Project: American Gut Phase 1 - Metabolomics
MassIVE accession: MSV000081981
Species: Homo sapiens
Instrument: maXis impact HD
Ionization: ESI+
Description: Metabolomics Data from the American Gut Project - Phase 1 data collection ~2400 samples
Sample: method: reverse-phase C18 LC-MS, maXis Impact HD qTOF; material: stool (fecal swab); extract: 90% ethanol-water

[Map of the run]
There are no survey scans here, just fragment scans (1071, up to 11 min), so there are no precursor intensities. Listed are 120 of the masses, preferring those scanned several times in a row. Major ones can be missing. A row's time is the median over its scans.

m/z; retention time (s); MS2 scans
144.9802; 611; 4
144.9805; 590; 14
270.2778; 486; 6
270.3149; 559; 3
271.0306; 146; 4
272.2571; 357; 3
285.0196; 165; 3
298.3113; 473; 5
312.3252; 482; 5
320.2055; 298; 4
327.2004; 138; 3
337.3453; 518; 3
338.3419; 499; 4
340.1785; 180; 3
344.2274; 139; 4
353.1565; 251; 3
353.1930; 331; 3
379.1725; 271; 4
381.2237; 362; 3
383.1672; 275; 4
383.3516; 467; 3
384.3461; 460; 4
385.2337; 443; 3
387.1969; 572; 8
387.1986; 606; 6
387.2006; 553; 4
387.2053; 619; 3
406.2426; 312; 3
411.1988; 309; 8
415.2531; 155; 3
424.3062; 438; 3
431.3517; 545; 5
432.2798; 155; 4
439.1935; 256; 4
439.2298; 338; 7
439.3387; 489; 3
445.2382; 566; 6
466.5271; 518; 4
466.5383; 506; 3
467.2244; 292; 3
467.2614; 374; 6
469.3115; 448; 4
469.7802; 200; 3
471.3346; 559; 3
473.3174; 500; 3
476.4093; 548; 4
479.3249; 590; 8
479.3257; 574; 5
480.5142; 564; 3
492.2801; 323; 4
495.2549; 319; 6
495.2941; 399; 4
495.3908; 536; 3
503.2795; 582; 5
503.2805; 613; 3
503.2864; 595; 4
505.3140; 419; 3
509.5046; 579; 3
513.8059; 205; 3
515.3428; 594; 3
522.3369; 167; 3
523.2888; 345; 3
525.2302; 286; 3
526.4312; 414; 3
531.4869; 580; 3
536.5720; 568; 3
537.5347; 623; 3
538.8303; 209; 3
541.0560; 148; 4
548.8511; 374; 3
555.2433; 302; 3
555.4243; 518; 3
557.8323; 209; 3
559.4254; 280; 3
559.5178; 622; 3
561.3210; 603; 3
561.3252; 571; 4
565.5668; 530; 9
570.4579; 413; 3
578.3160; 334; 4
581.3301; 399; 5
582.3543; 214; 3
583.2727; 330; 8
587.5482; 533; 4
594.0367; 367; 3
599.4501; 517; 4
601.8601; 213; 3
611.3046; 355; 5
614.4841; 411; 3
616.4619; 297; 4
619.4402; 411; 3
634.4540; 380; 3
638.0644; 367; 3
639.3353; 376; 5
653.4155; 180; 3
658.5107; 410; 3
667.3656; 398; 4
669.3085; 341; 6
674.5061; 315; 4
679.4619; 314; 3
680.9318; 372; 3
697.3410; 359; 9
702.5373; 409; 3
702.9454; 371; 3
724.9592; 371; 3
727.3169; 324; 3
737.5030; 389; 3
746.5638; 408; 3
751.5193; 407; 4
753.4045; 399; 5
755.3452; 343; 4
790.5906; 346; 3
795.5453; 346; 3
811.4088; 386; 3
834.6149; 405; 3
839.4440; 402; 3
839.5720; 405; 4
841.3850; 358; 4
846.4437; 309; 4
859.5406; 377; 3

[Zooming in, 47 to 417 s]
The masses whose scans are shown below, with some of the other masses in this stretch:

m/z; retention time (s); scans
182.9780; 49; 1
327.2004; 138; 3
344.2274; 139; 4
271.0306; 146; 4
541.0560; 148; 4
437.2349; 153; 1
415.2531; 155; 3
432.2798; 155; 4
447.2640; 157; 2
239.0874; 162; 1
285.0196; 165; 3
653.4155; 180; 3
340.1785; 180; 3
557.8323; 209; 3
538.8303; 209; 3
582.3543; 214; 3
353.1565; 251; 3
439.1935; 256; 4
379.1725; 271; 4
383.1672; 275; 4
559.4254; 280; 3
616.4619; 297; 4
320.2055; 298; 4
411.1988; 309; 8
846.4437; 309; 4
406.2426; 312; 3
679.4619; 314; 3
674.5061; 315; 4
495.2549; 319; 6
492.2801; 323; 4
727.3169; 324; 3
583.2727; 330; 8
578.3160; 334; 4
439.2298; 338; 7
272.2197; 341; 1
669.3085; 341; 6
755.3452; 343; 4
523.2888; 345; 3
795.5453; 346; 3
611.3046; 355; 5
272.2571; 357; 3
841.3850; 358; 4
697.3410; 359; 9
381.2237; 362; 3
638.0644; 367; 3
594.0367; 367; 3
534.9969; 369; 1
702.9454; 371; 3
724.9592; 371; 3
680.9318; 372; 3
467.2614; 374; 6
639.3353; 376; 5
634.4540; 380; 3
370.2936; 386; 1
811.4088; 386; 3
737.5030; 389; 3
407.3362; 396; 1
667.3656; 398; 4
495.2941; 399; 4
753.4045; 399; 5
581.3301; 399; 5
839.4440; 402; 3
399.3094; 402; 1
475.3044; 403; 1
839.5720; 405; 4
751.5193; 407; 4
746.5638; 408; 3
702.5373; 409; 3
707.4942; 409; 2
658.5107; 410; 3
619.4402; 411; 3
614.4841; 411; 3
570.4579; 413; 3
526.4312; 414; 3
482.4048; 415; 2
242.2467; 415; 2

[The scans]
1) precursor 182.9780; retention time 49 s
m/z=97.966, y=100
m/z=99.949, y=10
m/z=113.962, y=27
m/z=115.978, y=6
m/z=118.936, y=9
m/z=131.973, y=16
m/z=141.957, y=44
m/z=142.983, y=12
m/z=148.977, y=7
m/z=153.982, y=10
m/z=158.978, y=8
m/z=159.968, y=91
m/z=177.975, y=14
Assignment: Reads as inorganic or metal-containing ion. Confidence 0.80.

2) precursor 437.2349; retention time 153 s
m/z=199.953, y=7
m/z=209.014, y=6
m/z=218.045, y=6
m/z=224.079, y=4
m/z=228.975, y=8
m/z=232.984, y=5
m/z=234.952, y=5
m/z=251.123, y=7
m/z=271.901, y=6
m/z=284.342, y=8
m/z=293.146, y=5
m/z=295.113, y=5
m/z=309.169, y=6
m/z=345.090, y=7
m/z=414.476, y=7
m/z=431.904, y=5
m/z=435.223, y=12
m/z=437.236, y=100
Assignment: The ion is C18H38NaO10+. This ion alone may not settle the call.

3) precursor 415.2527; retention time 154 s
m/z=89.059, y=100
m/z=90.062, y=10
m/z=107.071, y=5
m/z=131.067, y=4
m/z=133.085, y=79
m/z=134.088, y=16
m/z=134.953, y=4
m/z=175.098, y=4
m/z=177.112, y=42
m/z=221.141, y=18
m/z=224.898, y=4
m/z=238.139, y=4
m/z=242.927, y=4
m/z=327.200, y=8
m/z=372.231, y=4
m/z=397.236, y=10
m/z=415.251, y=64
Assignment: Likely Nonaethylene glycol, OCCOCCOCCOCCOCCOCCOCCOCCOCCO (C18H38O10, [M+H]+). Confidence 0.90. Likely class: Organooxygen compounds. A better scan would help confirm this.
Peaks:
- 89.059 C4H9O2+ (piece *CCOCCO)
- 107.071 C4H11O3+ (piece *OCCOCCO)
- 133.085 C6H13O3+ (piece *CCOCCOCCO)
- 177.112 C8H17O4+ (piece *CCOCCOCCOCCO)
- 327.200 C14H31O8+ (piece *OCCOCCOCCOCCOCCOCCOCCO)
- 415.251 C18H39O10+ precursor
Chance of each structure for C18H38O10 [M+H]+:
- Nonaethylene glycol, OCCOCCOCCOCCOCCOCCOCCOCCOCCO, p=90%
- none of these, p=10%

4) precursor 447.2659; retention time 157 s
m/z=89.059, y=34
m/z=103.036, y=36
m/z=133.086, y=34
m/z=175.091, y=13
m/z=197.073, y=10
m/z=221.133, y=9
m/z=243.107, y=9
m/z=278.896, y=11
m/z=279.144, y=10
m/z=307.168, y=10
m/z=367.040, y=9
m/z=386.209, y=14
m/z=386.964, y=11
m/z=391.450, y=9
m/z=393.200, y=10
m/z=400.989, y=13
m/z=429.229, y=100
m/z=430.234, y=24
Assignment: By mass alone: 89.059 C4H9O2+. Often a marker: 89.059 (polyethylene glycol unit); isomers are possible.

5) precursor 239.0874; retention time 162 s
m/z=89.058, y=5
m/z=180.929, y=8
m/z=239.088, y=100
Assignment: Best ion formula, uncertain: C10H16NaO5+. This ion alone may not settle the call.

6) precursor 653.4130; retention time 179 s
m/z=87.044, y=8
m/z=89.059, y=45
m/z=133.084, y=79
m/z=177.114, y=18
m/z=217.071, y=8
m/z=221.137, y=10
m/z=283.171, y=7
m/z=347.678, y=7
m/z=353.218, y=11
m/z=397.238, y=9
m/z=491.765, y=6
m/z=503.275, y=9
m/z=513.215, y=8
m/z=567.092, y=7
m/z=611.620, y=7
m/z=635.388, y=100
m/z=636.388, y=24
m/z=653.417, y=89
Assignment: By mass alone: 89.059 C4H9O2+, 87.044 C4H7O2+. Often a marker: 89.059 (polyethylene glycol unit); isomers are possible.

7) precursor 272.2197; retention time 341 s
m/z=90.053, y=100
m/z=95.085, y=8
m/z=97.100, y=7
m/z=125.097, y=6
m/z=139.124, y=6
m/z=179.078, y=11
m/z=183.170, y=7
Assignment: By mass alone: 97.100 C7H13+, 95.085 C7H11+.

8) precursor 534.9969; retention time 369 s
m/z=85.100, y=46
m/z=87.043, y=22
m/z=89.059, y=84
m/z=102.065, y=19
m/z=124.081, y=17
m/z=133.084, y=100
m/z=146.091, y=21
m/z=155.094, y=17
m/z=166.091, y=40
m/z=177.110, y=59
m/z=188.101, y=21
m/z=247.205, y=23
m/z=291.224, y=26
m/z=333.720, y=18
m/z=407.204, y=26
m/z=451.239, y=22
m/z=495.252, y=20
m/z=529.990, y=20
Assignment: By mass alone: 146.091 C5H12N3O2+, 89.059 C4H9O2+, 87.043 C4H7O2+, 85.100 C6H13+. Often a marker: 89.059 (polyethylene glycol unit); isomers are possible.

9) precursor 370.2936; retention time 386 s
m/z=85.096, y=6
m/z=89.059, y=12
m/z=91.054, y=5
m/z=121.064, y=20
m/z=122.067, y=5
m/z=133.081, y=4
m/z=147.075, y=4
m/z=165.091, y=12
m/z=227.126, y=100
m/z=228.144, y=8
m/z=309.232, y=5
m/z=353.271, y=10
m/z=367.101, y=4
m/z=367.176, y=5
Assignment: Ranked ion formulas (unconfirmed): C21H40NO4+ 0.63. The first would be C21H36O4 as [M+NH4]+. If C21H40NO4+: peaks explained: 227.126 C12H19O4+, 165.091 C10H13O2+, 121.064 C8H9O+, 91.054 C7H7+. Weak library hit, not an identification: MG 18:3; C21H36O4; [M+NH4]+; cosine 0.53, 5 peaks.

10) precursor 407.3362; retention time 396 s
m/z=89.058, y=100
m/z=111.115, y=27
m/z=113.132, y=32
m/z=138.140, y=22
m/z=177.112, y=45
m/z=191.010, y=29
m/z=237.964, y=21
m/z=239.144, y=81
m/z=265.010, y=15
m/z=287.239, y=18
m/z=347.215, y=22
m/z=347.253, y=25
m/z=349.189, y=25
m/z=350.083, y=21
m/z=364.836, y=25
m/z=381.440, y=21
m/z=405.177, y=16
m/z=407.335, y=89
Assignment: Best ion formula, uncertain: C22H47O6+. Some main peaks are unassigned, so the spectrum may be mixed.

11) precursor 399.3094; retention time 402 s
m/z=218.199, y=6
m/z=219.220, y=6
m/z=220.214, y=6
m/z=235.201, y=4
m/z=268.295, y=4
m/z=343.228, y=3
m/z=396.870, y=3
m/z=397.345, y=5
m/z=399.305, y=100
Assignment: Best ion formula, uncertain: C21H44NaO5+. This ion alone may not settle the call.

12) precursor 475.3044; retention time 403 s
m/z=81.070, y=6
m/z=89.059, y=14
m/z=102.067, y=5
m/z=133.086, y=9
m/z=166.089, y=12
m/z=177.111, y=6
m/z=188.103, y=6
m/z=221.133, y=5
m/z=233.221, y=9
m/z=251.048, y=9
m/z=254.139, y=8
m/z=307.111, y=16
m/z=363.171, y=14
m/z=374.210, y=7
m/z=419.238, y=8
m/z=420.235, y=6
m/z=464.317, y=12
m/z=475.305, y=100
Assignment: Best ion formula, uncertain: C28H43O6+. A better scan would help confirm this.

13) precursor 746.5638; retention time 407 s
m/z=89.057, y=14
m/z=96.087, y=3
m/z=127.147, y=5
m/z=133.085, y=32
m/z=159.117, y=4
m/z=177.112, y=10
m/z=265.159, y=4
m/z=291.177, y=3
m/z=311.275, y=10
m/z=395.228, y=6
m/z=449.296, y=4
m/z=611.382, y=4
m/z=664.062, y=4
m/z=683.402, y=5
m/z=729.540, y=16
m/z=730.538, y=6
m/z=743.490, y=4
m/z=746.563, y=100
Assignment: The ion is C37H80NO13+. A better scan would help confirm this.

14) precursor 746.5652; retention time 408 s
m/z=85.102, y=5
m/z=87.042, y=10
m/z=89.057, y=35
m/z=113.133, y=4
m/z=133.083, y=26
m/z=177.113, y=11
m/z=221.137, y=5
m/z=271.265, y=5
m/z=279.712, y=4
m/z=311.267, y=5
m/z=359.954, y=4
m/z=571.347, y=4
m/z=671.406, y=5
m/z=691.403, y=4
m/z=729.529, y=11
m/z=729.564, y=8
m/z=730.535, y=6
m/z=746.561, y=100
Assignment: The ion is C37H80NO13+. A better scan would help confirm this.

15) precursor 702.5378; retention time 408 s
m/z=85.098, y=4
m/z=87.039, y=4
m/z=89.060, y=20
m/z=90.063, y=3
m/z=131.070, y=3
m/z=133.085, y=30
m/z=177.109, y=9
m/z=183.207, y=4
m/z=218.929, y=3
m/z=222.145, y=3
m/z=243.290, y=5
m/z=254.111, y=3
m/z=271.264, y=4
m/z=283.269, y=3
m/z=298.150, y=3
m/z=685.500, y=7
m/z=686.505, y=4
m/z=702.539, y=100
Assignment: Best ion formula, uncertain: C35H76NO12+. A better scan would help confirm this. Confidence 0.73.
Peaks:
- 89.060 C4H9O2+
- 131.070 C6H11O3+
- 133.085 C6H13O3+
- 298.150 C11H24NO8+
- 686.505 C34H72NO12+ loss of CH4
- 702.539 C35H76NO12+ precursor
Chance of each structure for C35H72O12 [M+NH4]+:
- CCCCCCCCCCCCCOCCOCCOCCOCCOCCOCCOCCOCCOCCOCCOCCO, p=27%
- CC(C)CCCCCCCCCCOCCOCCOCCOCCOCCOCCOCCOCCOCCOCCOCCO, p=3%
- none of these, p=70%

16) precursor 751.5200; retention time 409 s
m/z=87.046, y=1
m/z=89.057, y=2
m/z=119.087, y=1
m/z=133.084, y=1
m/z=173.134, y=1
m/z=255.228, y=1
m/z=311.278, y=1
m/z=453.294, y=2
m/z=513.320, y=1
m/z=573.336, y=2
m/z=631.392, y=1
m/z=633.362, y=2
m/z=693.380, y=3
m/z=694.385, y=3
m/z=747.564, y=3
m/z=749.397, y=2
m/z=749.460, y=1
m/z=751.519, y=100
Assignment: Best ion formula, uncertain: C37H76NaO13+. This ion alone may not settle the call.

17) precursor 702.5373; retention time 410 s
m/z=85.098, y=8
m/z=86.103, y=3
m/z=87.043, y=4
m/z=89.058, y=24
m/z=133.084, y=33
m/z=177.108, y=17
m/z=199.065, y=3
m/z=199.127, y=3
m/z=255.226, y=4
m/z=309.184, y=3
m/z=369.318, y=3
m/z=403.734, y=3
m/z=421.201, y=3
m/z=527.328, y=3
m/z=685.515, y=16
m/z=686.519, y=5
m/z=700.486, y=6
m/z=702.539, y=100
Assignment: Best ion formula, uncertain: C35H76NO12+. A better scan would help confirm this.

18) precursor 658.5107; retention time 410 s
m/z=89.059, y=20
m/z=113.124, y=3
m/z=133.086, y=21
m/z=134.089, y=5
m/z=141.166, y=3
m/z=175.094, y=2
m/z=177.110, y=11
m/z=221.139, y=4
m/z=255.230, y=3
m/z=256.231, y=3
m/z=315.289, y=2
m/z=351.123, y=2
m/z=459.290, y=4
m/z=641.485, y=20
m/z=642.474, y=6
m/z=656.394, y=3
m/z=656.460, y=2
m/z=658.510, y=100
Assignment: Best ion formula, uncertain: C33H72NO11+. Confidence 0.82.
Peaks:
- 89.059 C4H9O2+
- 133.086 C6H13O3+
- 221.139 C10H21O5+
- 255.230 C16H31O2+
- 315.289 C19H39O3+
- 641.485 C33H69O11+ loss of NH3
- 642.474 C32H68NO11+ loss of CH4
- 658.510 C33H72NO11+ precursor

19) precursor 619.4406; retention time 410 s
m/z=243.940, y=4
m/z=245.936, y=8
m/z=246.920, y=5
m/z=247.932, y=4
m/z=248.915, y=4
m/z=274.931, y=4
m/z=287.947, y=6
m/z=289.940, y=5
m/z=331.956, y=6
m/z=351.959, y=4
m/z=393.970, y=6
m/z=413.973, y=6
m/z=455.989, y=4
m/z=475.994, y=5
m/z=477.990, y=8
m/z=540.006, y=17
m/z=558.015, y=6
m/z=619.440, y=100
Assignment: Best ion formula, uncertain: C31H64NaO10+. This ion alone may not settle the call.

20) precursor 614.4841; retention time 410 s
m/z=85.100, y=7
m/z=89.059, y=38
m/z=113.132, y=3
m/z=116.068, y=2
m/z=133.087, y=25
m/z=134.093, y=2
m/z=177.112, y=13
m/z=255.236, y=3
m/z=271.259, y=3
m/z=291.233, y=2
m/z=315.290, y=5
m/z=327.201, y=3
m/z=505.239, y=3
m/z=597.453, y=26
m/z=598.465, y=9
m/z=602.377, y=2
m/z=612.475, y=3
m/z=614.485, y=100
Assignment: Tentatively CCCCCCCCCCCCCOCCOCCOCCOCCOCCOCCOCCOCCOCCO or a related isomer (C31H64O10, [M+NH4]+). Confidence 0.51.
Peaks:
- 89.059 C4H9O2+
- 113.132 C8H17+
- 133.087 C6H13O3+
- 177.112 C8H17O4+
- 315.290 C19H39O3+
- 327.201 C14H31O8+
- 597.453 C31H65O10+ loss of NH3
- 614.485 C31H68NO10+ precursor
Chance of each structure for C31H64O10 [M+NH4]+:
- CCCCCCCCCCCCCOCCOCCOCCOCCOCCOCCOCCOCCOCCO, p=37%
- CC(C)CCCCCCCCCCOCCOCCOCCOCCOCCOCCOCCOCCOCCO, p=6%
- CCCCCCCCCCC(C)COCCOCCOCCOCCOCCOCCOCCOCCOCCO, p=4%
- none of these, p=53%

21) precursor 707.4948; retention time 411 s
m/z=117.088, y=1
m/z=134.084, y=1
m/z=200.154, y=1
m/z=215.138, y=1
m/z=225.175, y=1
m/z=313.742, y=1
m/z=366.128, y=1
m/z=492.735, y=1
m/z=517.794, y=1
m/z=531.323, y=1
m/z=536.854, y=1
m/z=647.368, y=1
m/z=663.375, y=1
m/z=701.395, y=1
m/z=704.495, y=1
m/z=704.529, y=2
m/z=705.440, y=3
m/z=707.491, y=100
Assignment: Best ion formula, uncertain: C35H72NaO12+. This ion alone may not settle the call.

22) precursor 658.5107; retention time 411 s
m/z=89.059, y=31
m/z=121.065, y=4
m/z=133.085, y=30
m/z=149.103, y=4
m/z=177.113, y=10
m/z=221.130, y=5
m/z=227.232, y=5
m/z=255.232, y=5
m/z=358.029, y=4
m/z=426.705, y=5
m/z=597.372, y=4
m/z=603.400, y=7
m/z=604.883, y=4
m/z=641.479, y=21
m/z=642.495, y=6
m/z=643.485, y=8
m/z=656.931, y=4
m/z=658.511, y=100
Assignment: C33H72NO11+; most likely C33H68O11 as [M+NH4]+. No structure assigned. Confidence 0.75.
Peaks:
- 89.059 C4H9O2+
- 121.065 C8H9O+
- 133.085 C6H13O3+
- 177.113 C8H17O4+
- 255.232 C16H31O2+
- 641.479 C33H69O11+ loss of NH3
- 658.511 C33H72NO11+ precursor
Chance of each structure for C33H68O11 [M+NH4]+:
- C13-Alcohol-10-ethoxylate, CCCCCCCCCCCCCOCCOCCOCCOCCOCCOCCOCCOCCOCCOCCO, p=19%
- none of these, p=81%

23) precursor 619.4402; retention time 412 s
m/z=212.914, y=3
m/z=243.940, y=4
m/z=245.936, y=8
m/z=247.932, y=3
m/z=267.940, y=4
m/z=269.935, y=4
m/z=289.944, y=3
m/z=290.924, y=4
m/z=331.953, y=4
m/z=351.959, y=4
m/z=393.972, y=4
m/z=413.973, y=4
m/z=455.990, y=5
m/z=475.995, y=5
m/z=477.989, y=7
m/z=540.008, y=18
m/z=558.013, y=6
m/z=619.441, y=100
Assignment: Appears at about the same time as scan 20, and together they fit one molecule, C31H64O10, as [M+NH4]+ there and [M+Na]+ here. That would make the ion C31H64NaO10+.

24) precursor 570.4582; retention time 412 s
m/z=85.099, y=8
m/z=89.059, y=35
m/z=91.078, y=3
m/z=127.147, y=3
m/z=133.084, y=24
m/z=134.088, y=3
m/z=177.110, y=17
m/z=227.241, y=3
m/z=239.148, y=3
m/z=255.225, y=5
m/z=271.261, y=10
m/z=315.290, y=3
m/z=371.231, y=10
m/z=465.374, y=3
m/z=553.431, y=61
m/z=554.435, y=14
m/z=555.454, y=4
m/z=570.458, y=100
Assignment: Best ion formula, uncertain: C29H64NO9+. A better scan would help confirm this. Confidence 0.57.
Peaks:
- 89.059 C4H9O2+
- 239.148 C10H23O6+
- 271.261 C17H35O2+
- 553.431 C29H61O9+ loss of NH3
- 570.458 C29H64NO9+ precursor

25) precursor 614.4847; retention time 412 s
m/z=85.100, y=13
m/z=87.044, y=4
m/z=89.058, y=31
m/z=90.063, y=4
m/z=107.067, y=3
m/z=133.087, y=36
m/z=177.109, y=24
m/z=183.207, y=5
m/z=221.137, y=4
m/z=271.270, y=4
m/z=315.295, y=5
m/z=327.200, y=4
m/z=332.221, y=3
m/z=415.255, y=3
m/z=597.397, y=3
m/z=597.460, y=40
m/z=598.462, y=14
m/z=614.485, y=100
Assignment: Best ion formula, uncertain: C31H68NO10+. A better scan would help confirm this.

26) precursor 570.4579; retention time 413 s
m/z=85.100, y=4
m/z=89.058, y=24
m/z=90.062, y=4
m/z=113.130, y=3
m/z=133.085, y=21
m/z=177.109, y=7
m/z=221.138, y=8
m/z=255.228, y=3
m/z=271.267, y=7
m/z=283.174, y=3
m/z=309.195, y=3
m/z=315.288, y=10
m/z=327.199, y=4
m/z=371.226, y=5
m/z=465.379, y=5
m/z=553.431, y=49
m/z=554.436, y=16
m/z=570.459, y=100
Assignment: Best ion formula, uncertain: C29H64NO9+. A better scan would help confirm this.

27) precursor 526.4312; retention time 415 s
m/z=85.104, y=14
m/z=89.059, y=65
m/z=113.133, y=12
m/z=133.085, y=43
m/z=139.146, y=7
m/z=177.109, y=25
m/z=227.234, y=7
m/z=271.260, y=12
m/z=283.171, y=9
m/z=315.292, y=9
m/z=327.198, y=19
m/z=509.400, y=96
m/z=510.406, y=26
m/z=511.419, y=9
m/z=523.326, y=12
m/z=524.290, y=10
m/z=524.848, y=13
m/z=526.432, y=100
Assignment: Best ion formula, uncertain: C27H60NO8+. This ion alone may not settle the call.

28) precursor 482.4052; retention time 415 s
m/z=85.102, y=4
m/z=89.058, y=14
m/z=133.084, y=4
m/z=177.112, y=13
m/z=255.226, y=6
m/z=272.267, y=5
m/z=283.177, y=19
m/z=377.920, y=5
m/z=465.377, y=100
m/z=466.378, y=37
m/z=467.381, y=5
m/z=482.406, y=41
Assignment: Best ion formula, uncertain: C25H56NO7+. A better scan would help confirm this. Confidence 0.69.
Peaks:
- 465.377 C25H53O7+ loss of NH3
- 482.406 C25H56NO7+ precursor
Chance of each structure for C25H52O7 [M+NH4]+:
- CCCCCCCCCCCCCOCCOCCOCCOCCOCCOCCO, p=27%
- CC(C)CCCCCCCCCCOCCOCCOCCOCCOCCOCCO, p=4%
- none of these, p=69%

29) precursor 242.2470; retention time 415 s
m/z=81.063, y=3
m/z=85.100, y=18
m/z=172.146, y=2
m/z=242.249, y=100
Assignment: Best ion formula, uncertain: C15H32NO+.

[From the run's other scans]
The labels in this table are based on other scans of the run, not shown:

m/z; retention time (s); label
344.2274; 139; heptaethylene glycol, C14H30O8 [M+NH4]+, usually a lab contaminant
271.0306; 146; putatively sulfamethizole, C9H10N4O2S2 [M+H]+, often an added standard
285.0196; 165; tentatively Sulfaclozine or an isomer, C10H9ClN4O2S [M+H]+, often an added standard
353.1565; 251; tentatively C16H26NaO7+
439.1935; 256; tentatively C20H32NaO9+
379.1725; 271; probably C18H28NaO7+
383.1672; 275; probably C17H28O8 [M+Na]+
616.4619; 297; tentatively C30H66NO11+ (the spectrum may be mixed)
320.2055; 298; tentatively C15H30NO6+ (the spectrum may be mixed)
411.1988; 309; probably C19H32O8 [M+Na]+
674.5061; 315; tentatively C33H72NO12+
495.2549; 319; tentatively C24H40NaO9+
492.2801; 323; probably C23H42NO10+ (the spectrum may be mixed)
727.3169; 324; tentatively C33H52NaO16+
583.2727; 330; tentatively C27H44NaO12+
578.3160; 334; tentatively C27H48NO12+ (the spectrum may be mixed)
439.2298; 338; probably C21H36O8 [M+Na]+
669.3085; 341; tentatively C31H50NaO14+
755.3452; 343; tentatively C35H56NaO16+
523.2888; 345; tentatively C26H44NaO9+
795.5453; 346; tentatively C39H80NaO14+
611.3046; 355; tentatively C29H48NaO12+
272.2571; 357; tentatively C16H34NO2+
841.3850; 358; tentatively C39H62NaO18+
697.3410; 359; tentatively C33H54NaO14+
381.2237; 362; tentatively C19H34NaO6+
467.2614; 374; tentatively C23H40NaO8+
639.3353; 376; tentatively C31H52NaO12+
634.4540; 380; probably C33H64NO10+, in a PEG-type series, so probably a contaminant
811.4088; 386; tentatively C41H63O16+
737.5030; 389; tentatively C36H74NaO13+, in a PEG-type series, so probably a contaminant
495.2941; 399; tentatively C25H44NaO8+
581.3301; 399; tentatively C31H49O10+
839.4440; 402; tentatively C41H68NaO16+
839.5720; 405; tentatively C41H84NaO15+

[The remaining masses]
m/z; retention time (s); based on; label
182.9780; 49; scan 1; probably an inorganic or metal-containing ion
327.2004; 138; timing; probably [M+H]+ of the molecule that gives 344.2274 (heptaethylene glycol), usually a lab contaminant
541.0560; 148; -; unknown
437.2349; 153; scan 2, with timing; probably [M+Na]+ of the molecule that gives 415.2531 (likely Nonaethylene glycol), usually a lab contaminant
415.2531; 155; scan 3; likely Nonaethylene glycol, C18H38O10 [M+H]+, usually a lab contaminant
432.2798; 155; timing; probably [M+NH4]+ of the molecule that gives 415.2531 (likely Nonaethylene glycol), usually a lab contaminant
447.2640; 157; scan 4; unknown
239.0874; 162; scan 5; tentatively C10H16NaO5+
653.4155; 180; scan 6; unknown
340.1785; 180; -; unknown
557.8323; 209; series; likely a PEG-type polymer or detergent, one of a series with steps of C2H4O
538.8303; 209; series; likely a PEG-type polymer or detergent, one of a series with steps of C2H4O
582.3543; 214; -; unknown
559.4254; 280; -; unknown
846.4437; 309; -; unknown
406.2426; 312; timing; probably [M+NH4]+ of the molecule that gives 411.1988 (C19H32O8)
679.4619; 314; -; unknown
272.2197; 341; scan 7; unknown
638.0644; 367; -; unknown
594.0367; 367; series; likely a PEG-type polymer or detergent, one of a series with steps of C2H4O
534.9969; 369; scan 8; unknown
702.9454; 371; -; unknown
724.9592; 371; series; likely a PEG-type polymer or detergent, one of a series with steps of C2H4O
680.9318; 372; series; likely a PEG-type polymer or detergent, one of a series with steps of C2H4O
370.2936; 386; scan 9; unknown
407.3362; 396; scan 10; tentatively C22H47O6+ (the spectrum may be mixed)
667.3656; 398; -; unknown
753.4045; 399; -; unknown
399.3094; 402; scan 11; tentatively C21H44NaO5+
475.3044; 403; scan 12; tentatively C28H43O6+
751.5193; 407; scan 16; tentatively C37H76NaO13+
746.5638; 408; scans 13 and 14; probably C37H80NO13+, in a PEG-type series, so probably a contaminant
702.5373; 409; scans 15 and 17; tentatively C35H76NO12+, in a PEG-type series, so probably a contaminant
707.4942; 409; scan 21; tentatively C35H72NaO12+
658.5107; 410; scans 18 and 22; probably C33H68O11 [M+NH4]+, in a PEG-type series, so probably a contaminant
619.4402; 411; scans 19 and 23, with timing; probably [M+Na]+ of the molecule that gives 614.4841 (tentatively CCCCCCCCCCCCCOCCOCCOCCOCCOCCOCCOCCOCCOCCO or an isomer), usually a lab contaminant
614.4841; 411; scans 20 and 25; tentatively CCCCCCCCCCCCCOCCOCCOCCOCCOCCOCCOCCOCCOCCO or an isomer, C31H64O10 [M+NH4]+, usually a lab contaminant
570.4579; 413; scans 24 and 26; tentatively C29H64NO9+, in a PEG-type series, so probably a contaminant
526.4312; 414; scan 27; tentatively C27H60NO8+, in a PEG-type series, so probably a contaminant
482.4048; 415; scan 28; tentatively C25H56NO7+, in a PEG-type series, so probably a contaminant
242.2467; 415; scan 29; tentatively C15H32NO+

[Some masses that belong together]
- At 139 s, 2 masses probably come from one molecule, heptaethylene glycol (C14H30O8), usually a lab contaminant: 344.2274 [M+NH4]+ and 327.2004 [M+H]+.
- At 155 s, 3 masses probably come from one molecule, likely Nonaethylene glycol (C18H38O10), usually a lab contaminant: 415.2531 [M+H]+, 437.2349 [M+Na]+ and 432.2798 [M+NH4]+.
- At 309 s, 2 masses probably come from one molecule, C19H32O8: 411.1988 [M+Na]+ and 406.2426 [M+NH4]+.
- At 411 s, 2 masses probably come from one molecule, tentatively CCCCCCCCCCCCCOCCOCCOCCOCCOCCOCCOCCOCCOCCO or an isomer (C31H64O10), usually a lab contaminant: 614.4841 [M+NH4]+ and 619.4402 [M+Na]+.